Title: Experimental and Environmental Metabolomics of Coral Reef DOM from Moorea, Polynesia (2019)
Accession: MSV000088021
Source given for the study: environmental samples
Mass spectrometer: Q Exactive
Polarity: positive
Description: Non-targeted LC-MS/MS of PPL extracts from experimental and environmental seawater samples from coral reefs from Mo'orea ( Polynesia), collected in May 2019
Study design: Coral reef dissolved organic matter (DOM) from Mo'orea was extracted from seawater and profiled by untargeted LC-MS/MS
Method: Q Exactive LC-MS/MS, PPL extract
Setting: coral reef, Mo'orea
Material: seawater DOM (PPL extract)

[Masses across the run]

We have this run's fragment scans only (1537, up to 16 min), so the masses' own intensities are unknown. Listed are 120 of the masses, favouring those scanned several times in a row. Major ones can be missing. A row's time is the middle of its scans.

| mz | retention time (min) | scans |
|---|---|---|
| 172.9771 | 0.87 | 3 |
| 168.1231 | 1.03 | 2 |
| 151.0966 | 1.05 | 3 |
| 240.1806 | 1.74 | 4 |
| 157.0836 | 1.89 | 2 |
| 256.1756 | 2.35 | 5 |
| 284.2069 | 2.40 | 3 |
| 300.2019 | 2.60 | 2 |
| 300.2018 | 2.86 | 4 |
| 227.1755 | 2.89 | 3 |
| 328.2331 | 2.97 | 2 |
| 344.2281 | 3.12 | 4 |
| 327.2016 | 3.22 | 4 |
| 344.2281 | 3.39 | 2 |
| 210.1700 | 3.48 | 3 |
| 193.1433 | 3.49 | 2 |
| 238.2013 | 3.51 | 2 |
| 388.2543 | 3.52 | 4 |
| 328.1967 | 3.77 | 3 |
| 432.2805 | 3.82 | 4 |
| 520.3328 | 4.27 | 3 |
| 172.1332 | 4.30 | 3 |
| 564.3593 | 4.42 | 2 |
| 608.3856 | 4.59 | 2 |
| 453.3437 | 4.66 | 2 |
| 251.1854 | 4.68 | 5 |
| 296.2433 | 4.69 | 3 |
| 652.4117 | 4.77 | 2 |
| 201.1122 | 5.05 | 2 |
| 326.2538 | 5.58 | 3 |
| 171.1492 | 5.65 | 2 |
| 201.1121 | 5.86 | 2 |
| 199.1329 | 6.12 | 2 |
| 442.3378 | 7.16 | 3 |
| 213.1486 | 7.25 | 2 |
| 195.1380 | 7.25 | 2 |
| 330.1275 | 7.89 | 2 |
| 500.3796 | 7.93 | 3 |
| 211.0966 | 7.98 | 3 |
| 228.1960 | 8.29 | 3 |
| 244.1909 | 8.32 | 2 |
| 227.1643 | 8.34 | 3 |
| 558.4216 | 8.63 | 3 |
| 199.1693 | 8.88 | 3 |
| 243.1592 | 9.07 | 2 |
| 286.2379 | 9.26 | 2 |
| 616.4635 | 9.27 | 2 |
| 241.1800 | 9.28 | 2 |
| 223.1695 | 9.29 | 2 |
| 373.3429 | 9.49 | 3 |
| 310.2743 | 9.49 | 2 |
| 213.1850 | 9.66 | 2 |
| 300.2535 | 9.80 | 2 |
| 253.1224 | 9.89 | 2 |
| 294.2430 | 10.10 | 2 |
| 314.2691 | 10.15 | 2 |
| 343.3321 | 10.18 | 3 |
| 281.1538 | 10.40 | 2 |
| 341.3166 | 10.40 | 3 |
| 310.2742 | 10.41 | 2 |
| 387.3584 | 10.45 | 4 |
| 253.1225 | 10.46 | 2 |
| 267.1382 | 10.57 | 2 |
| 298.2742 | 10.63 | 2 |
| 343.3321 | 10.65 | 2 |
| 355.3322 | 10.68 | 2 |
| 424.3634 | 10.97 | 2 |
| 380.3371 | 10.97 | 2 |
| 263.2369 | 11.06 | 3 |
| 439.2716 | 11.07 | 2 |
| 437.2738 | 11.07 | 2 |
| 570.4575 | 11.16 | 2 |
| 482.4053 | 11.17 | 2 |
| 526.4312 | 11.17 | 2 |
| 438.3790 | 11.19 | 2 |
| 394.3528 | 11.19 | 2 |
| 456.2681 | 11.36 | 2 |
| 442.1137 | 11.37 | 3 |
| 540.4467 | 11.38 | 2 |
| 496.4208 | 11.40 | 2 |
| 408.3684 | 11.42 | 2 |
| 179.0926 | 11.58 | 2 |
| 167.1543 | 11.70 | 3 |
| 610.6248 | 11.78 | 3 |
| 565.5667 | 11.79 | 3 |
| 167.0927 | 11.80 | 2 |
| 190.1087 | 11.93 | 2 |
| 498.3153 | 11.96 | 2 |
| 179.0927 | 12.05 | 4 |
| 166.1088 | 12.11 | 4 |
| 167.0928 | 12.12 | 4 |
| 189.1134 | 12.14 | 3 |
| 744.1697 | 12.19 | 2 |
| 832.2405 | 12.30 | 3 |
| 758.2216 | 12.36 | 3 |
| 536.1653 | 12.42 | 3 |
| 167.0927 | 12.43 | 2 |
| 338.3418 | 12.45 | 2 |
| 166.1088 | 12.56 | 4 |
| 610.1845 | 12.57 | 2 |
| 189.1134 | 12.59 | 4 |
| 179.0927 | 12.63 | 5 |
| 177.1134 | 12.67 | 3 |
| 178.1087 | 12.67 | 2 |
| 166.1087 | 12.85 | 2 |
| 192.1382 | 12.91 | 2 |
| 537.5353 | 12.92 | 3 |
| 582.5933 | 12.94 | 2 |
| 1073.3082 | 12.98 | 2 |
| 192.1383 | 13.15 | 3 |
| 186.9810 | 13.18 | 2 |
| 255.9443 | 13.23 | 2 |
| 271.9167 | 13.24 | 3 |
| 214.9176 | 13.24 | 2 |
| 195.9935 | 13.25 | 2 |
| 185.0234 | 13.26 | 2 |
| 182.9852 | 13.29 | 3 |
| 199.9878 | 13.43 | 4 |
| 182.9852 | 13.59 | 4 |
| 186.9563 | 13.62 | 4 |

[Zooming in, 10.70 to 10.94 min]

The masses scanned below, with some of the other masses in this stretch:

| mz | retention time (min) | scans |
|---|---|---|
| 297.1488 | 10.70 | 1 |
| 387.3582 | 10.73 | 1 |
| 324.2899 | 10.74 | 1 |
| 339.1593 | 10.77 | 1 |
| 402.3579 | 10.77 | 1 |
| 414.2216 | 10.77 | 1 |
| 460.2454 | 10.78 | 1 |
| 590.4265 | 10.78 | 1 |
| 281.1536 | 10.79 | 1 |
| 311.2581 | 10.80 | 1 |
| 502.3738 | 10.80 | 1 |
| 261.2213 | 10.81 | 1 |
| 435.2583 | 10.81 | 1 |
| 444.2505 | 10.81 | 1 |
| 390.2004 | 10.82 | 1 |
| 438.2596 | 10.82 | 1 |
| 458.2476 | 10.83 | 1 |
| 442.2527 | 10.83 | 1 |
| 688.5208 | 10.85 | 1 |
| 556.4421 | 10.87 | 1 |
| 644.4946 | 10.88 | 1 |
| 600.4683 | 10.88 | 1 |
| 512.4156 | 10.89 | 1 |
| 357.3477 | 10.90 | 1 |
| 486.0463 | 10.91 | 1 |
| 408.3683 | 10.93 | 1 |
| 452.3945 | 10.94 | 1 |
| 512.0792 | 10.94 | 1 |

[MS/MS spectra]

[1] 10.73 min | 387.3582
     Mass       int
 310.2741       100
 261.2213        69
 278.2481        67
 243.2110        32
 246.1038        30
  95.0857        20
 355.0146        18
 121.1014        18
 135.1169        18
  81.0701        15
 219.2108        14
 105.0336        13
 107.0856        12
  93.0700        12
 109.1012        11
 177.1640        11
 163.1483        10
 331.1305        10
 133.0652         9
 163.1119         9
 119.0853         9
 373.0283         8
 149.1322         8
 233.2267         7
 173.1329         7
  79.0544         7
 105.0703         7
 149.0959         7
Small ions: 173.1329 C13H17+, 163.1483 C12H19+, 163.1119 C11H15O+, 149.1322 C11H17+, 135.1169 C10H15+, 121.1014 C9H13+, 119.0853 C9H11+, 109.1012 C8H13+, 107.0856 C8H11+, 105.0703 C8H9+, 95.0857 C7H11+, 93.0700 C7H9+, 81.0701 C6H9+, 79.0544 C6H7+.

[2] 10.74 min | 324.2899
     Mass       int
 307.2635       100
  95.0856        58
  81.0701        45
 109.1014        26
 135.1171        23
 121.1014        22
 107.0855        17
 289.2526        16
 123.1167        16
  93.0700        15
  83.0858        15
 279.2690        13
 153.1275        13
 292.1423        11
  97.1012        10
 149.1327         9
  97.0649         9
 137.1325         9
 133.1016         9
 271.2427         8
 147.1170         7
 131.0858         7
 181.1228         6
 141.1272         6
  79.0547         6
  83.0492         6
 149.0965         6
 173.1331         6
Composition C20H38NO2+; not identified further.
Fragment ions: 307.2635 C20H35O2+ | 289.2526 C20H33O+ | 279.2690 C19H35O+ | 271.2427 C20H31+ | 181.1228 C11H17O2+ | 173.1331 C13H17+ | 153.1275 C10H17O+ | 149.1327 C11H17+ | 149.0965 C10H13O+ | 147.1170 C11H15+ | 141.1272 C9H17O+ | 137.1325 C10H17+ | 135.1171 C10H15+ | 133.1016 C10H13+ | 131.0858 C10H11+ | 123.1167 C9H15+ | 121.1014 C9H13+ | 109.1014 C8H13+ | 107.0855 C8H11+ | 97.1012 C7H13+ | 97.0649 C6H9O+ | 95.0856 C7H11+ | 93.0700 C7H9+ | 83.0858 C6H11+ | 83.0492 C5H7O+ | 81.0701 C6H9+ | 79.0547 C6H7+

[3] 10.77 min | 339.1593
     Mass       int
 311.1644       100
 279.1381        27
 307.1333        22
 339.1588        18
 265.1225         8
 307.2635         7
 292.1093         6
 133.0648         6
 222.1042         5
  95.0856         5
Composition C21H23O4+; not identified further.
Fragment ions: 339.1588 C21H23O4+ (precursor) | 311.1644 C20H23O3+ | 307.1333 C20H19O3+ | 279.1381 C19H19O2+ | 265.1225 C18H17O2+ | 133.0648 C9H9O+ | 95.0856 C7H11+

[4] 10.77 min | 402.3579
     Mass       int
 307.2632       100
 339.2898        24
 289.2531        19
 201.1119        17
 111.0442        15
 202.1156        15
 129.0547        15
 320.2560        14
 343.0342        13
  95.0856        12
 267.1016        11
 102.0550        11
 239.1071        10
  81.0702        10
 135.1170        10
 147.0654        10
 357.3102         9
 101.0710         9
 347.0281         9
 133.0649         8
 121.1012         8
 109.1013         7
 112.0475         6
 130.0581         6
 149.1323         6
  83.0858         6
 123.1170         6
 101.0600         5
Ion formula probably C23H48NO4+.
Fragment ions: 339.2898 C21H39O3+ | 307.2632 C20H35O2+ | 289.2531 C20H33O+ | 201.1119 C10H17O4+ | 149.1323 C11H17+ | 147.0654 C6H11O4+ | 135.1170 C10H15+ | 133.0649 C9H9O+ | 129.0547 C6H9O3+ | 123.1170 C9H15+ | 121.1012 C9H13+ | 111.0442 C6H7O2+ | 109.1013 C8H13+ | 101.0600 C5H9O2+ | 95.0856 C7H11+ | 83.0858 C6H11+ | 81.0702 C6H9+

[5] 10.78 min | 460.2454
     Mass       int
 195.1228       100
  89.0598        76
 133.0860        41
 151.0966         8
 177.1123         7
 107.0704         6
Ion formula probably C24H39KNO5+. Another ion of the same compound would help confirm this.
Fragment ions: 195.1228 C8H19O5+ | 151.0966 C6H15O4+ | 107.0704 C4H11O3+

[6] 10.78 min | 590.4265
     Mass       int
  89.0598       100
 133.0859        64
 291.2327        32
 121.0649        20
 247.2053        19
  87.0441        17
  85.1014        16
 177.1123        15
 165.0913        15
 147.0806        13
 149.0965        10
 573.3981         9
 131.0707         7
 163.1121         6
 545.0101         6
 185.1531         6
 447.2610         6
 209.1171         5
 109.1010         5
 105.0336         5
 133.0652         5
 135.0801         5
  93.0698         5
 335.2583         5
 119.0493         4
[M+NH4]+ of C31H56O9; a weak lead is CCCCCCCCCc1ccc(OCCOCCOCCOCCOCCOCCOCCOCCO)cc1 or something close to it. Class: Phenol ethers.
Fragment ions: 573.3981 C31H57O9+ | 447.2610 C22H39O9+ | 291.2327 C19H31O2+ | 247.2053 C17H27O+ | 209.1171 C12H17O3+ | 185.1531 C11H21O2+ | 165.0913 C10H13O2+ | 163.1121 C11H15O+ | 149.0965 C10H13O+ | 147.0806 C10H11O+ | 135.0801 C9H11O+ | 133.0652 C9H9O+ | 131.0707 C6H11O3+ | 121.0649 C8H9O+ | 119.0493 C8H7O+ | 109.1010 C8H13+ | 105.0336 C7H5O+ | 93.0698 C7H9+ | 87.0441 C4H7O2+ | 85.1014 C6H13+
Candidates for C31H56O9 [M+NH4]+, with the chance of each: CCCCCCCCCc1ccc(OCCOCCOCCOCCOCCOCCOCCOCCO)cc1 (0.30) | CCCCCCC(C)(C)c1ccc(OCCOCCOCCOCCOCCOCCOCCOCCO)cc1 (0.20) | something else (0.50)

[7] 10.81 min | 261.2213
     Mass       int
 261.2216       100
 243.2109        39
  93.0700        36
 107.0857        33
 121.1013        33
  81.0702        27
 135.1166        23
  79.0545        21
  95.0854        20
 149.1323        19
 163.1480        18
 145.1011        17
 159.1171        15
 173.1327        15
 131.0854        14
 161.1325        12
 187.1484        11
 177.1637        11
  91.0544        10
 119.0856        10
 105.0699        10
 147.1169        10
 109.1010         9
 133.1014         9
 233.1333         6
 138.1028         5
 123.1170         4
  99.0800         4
Composition C18H29O+; not identified further. Class: Fatty Acyls.
Fragment ions: 261.2216 C18H29O+ (precursor) | 243.2109 C18H27+ | 187.1484 C14H19+ | 177.1637 C13H21+ | 173.1327 C13H17+ | 163.1480 C12H19+ | 161.1325 C12H17+ | 159.1171 C12H15+ | 149.1323 C11H17+ | 147.1169 C11H15+ | 145.1011 C11H13+ | 135.1166 C10H15+ | 133.1014 C10H13+ | 131.0854 C10H11+ | 123.1170 C9H15+ | 121.1013 C9H13+ | 119.0856 C9H11+ | 109.1010 C8H13+ | 107.0857 C8H11+ | 105.0699 C8H9+ | 99.0800 C6H11O+ | 95.0854 C7H11+ | 93.0700 C7H9+ | 91.0544 C7H7+ | 81.0702 C6H9+ | 79.0545 C6H7+

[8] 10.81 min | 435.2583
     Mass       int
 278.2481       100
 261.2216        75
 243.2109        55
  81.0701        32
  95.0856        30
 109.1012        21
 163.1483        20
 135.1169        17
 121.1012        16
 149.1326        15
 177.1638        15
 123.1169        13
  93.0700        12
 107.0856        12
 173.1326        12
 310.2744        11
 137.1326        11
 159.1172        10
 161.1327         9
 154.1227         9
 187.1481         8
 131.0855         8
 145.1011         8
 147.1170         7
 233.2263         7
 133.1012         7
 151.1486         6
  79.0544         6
Small ions: 173.1326 C13H17+, 163.1483 C12H19+, 161.1327 C12H17+, 159.1172 C12H15+, 151.1486 C11H19+, 149.1326 C11H17+, 147.1170 C11H15+, 145.1011 C11H13+, 137.1326 C10H17+, 135.1169 C10H15+, 133.1012 C10H13+, 131.0855 C10H11+, 123.1169 C9H15+, 121.1012 C9H13+, 109.1012 C8H13+, 107.0856 C8H11+, 95.0856 C7H11+, 93.0700 C7H9+, 81.0701 C6H9+, 79.0544 C6H7+.

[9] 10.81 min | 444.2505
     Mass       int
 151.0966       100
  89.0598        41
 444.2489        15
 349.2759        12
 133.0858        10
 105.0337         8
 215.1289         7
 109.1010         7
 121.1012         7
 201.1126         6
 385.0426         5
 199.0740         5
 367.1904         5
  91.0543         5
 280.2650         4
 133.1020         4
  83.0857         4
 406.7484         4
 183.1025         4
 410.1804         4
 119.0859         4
Ranked ion formulas (unconfirmed): C22H39NO6P+, score 0.57. Top candidate: [M+H]+ of C22H38NO6P. Assuming C22H39NO6P+: fragment formulas: 349.2759 C22H37O3+, 280.2650 C18H34NO+, 199.0740 C6H16O5P+, 183.1025 C10H15O3+, 133.1020 C10H13+, 121.1012 C9H13+, 119.0859 C9H11+, 109.1010 C8H13+, 105.0337 C7H5O+, 91.0543 C7H7+, 83.0857 C6H11+.

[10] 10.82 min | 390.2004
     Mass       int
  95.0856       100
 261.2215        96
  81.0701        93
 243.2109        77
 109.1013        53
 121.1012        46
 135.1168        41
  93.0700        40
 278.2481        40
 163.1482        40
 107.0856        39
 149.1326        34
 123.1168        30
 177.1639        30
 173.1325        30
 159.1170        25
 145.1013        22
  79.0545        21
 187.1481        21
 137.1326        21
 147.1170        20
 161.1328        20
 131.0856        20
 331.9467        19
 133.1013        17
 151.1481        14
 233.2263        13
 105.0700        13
Small ions: 173.1325 C13H17+, 163.1482 C12H19+, 161.1328 C12H17+, 159.1170 C12H15+, 151.1481 C11H19+, 149.1326 C11H17+, 147.1170 C11H15+, 145.1013 C11H13+, 137.1326 C10H17+, 135.1168 C10H15+, 133.1013 C10H13+, 131.0856 C10H11+, 123.1168 C9H15+, 121.1012 C9H13+, 109.1013 C8H13+, 107.0856 C8H11+, 105.0700 C8H9+, 95.0856 C7H11+, 93.0700 C7H9+, 81.0701 C6H9+, 79.0545 C6H7+.

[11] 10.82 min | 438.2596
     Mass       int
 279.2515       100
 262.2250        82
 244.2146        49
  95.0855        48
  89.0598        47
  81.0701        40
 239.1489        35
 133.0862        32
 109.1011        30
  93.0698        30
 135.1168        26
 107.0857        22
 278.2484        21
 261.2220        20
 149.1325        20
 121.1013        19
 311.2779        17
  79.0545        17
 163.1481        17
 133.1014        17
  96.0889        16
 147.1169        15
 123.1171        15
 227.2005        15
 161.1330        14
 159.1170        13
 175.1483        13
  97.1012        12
Small ions: 163.1481 C12H19+, 161.1330 C12H17+, 159.1170 C12H15+, 149.1325 C11H17+, 147.1169 C11H15+, 135.1168 C10H15+, 133.1014 C10H13+, 133.0862 C6H13O3+, 123.1171 C9H15+, 121.1013 C9H13+, 109.1011 C8H13+, 107.0857 C8H11+, 97.1012 C7H13+, 95.0855 C7H11+, 93.0698 C7H9+, 89.0598 C4H9O2+, 81.0701 C6H9+, 79.0545 C6H7+. Often a marker: 133.0862 (polyethylene glycol unit), 89.0598 (polyethylene glycol unit); isomers are possible.

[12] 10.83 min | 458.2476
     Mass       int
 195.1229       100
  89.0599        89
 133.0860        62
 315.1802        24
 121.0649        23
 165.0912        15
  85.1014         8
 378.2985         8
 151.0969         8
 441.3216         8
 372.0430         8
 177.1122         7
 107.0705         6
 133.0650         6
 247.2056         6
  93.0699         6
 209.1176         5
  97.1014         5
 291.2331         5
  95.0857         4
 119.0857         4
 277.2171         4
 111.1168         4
Small ions: 133.0860 C6H13O3+, 107.0705 C4H11O3+, 93.0699 C7H9+, 89.0599 C4H9O2+, 85.1014 C6H13+. Often a marker: 133.0860 (polyethylene glycol unit), 89.0599 (polyethylene glycol unit); isomers are possible.

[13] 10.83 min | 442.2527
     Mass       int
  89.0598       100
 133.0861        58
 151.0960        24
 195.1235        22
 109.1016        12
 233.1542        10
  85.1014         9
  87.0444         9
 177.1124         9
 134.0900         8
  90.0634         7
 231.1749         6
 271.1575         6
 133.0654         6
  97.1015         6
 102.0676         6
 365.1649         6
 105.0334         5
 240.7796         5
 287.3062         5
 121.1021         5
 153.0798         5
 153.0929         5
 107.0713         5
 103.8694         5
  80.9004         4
Small ions: 133.0861 C6H13O3+, 109.1016 C8H13+, 97.1015 C7H13+, 89.0598 C4H9O2+, 87.0444 C4H7O2+, 85.1014 C6H13+. Often a marker: 133.0861 (polyethylene glycol unit), 89.0598 (polyethylene glycol unit); isomers are possible.

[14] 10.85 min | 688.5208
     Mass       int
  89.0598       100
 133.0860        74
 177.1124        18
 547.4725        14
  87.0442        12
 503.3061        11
C34H74NO12+; most likely C34H70O12 as [M+NH4]+. No structure assigned. Class: Organooxygen compounds.
Fragment ions: 503.3061 C22H47O12+ | 177.1124 C8H17O4+ | 133.0860 C6H13O3+ | 89.0598 C4H9O2+ | 87.0442 C4H7O2+
Candidates for C34H70O12 [M+NH4]+, with the chance of each: CCCCCCCCCCCCOCCOCCOCCOCCOCCOCCOCCOCCOCCOCCOCCO (0.36) | CCCCCCCCCCC(C)OCCOCCOCCOCCOCCOCCOCCOCCOCCOCCOCCO (in silico) (0.04) | something else (0.60)

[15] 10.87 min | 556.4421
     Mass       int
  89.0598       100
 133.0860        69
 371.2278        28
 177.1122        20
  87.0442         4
[M+NH4]+ of C28H58O9; probably Octaethylene glycol monododecyl ether, CCCCCCCCCCCCOCCOCCOCCOCCOCCOCCOCCOCCO or a near isomer. Class: Organooxygen compounds.
Fragment ions: 371.2278 C16H35O9+ | 177.1122 C8H17O4+ | 133.0860 C6H13O3+ | 89.0598 C4H9O2+ | 87.0442 C4H7O2+

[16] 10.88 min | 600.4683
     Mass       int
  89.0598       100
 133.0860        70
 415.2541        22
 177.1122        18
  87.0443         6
[M+NH4]+ of C30H62O10; probably Polidocanol, CCCCCCCCCCCCOCCOCCOCCOCCOCCOCCOCCOCCOCCO or a near isomer. Class: Organooxygen compounds.
Fragment ions: 415.2541 C18H39O10+ | 177.1122 C8H17O4+ | 133.0860 C6H13O3+ | 89.0598 C4H9O2+ | 87.0443 C4H7O2+

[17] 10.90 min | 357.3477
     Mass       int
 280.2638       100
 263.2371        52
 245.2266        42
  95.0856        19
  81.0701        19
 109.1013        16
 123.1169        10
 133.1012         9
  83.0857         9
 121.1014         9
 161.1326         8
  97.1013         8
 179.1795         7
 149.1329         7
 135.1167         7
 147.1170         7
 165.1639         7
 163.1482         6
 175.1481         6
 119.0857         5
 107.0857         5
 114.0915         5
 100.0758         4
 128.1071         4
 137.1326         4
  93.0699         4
Small ions: 165.1639 C12H21+, 149.1329 C11H17+, 147.1170 C11H15+, 135.1167 C10H15+, 133.1012 C10H13+, 123.1169 C9H15+, 121.1014 C9H13+, 119.0857 C9H11+, 109.1013 C8H13+, 107.0857 C8H11+, 97.1013 C7H13+, 95.0856 C7H11+, 83.0857 C6H11+, 81.0701 C6H9+. Ranked ion formulas (unconfirmed): C21H45N2O2+, score 0.31.

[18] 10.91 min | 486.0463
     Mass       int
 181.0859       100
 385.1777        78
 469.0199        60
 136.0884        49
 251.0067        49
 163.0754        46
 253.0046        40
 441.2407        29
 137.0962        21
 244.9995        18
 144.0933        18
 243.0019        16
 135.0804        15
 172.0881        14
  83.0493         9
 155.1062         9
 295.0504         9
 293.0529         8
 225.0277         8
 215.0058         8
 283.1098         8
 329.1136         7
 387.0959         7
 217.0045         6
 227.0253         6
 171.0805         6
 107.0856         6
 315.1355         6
Mass differences fit NH3 to 469.0199. Small ions: 137.0962 C9H13O+, 107.0856 C8H11+, 83.0493 C5H7O+.

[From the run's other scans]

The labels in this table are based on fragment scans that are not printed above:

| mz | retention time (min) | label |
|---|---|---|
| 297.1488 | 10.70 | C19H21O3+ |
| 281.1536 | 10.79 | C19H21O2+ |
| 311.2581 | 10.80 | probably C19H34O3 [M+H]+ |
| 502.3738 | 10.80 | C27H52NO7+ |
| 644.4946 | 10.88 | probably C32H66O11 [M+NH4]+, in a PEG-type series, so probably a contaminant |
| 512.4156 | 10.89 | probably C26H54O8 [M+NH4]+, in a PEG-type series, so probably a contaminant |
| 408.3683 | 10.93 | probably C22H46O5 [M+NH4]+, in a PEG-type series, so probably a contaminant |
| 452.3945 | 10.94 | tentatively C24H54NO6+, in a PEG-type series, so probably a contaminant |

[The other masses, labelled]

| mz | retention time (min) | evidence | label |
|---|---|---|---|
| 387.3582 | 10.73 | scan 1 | unknown |
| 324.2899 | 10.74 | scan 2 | C20H38NO2+ |
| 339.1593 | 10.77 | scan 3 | C21H23O4+ |
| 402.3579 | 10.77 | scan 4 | tentatively C23H48NO4+ |
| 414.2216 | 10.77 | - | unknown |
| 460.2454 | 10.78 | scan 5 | tentatively C24H39KNO5+ |
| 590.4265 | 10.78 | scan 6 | tentatively CCCCCCCCCc1ccc(OCCOCCOCCOCCOCCOCCOCCOCCO)cc1 or an isomer, C31H56O9 [M+NH4]+, usually a lab contaminant |
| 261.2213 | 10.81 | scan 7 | C18H29O+ |
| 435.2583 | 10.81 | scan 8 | unknown |
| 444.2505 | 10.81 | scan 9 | unknown |
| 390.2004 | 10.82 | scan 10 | unknown |
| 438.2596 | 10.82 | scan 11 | unknown |
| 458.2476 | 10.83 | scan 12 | unknown |
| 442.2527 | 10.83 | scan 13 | unknown |
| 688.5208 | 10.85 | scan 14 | probably C34H70O12 [M+NH4]+, in a PEG-type series, so probably a contaminant |
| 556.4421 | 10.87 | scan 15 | likely Octaethylene glycol monododecyl ether or an isomer, C28H58O9 [M+NH4]+, usually a lab contaminant |
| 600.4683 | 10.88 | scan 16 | likely Polidocanol or an isomer, C30H62O10 [M+NH4]+, usually a lab contaminant |
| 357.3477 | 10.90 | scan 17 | unknown |
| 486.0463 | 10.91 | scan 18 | unknown |
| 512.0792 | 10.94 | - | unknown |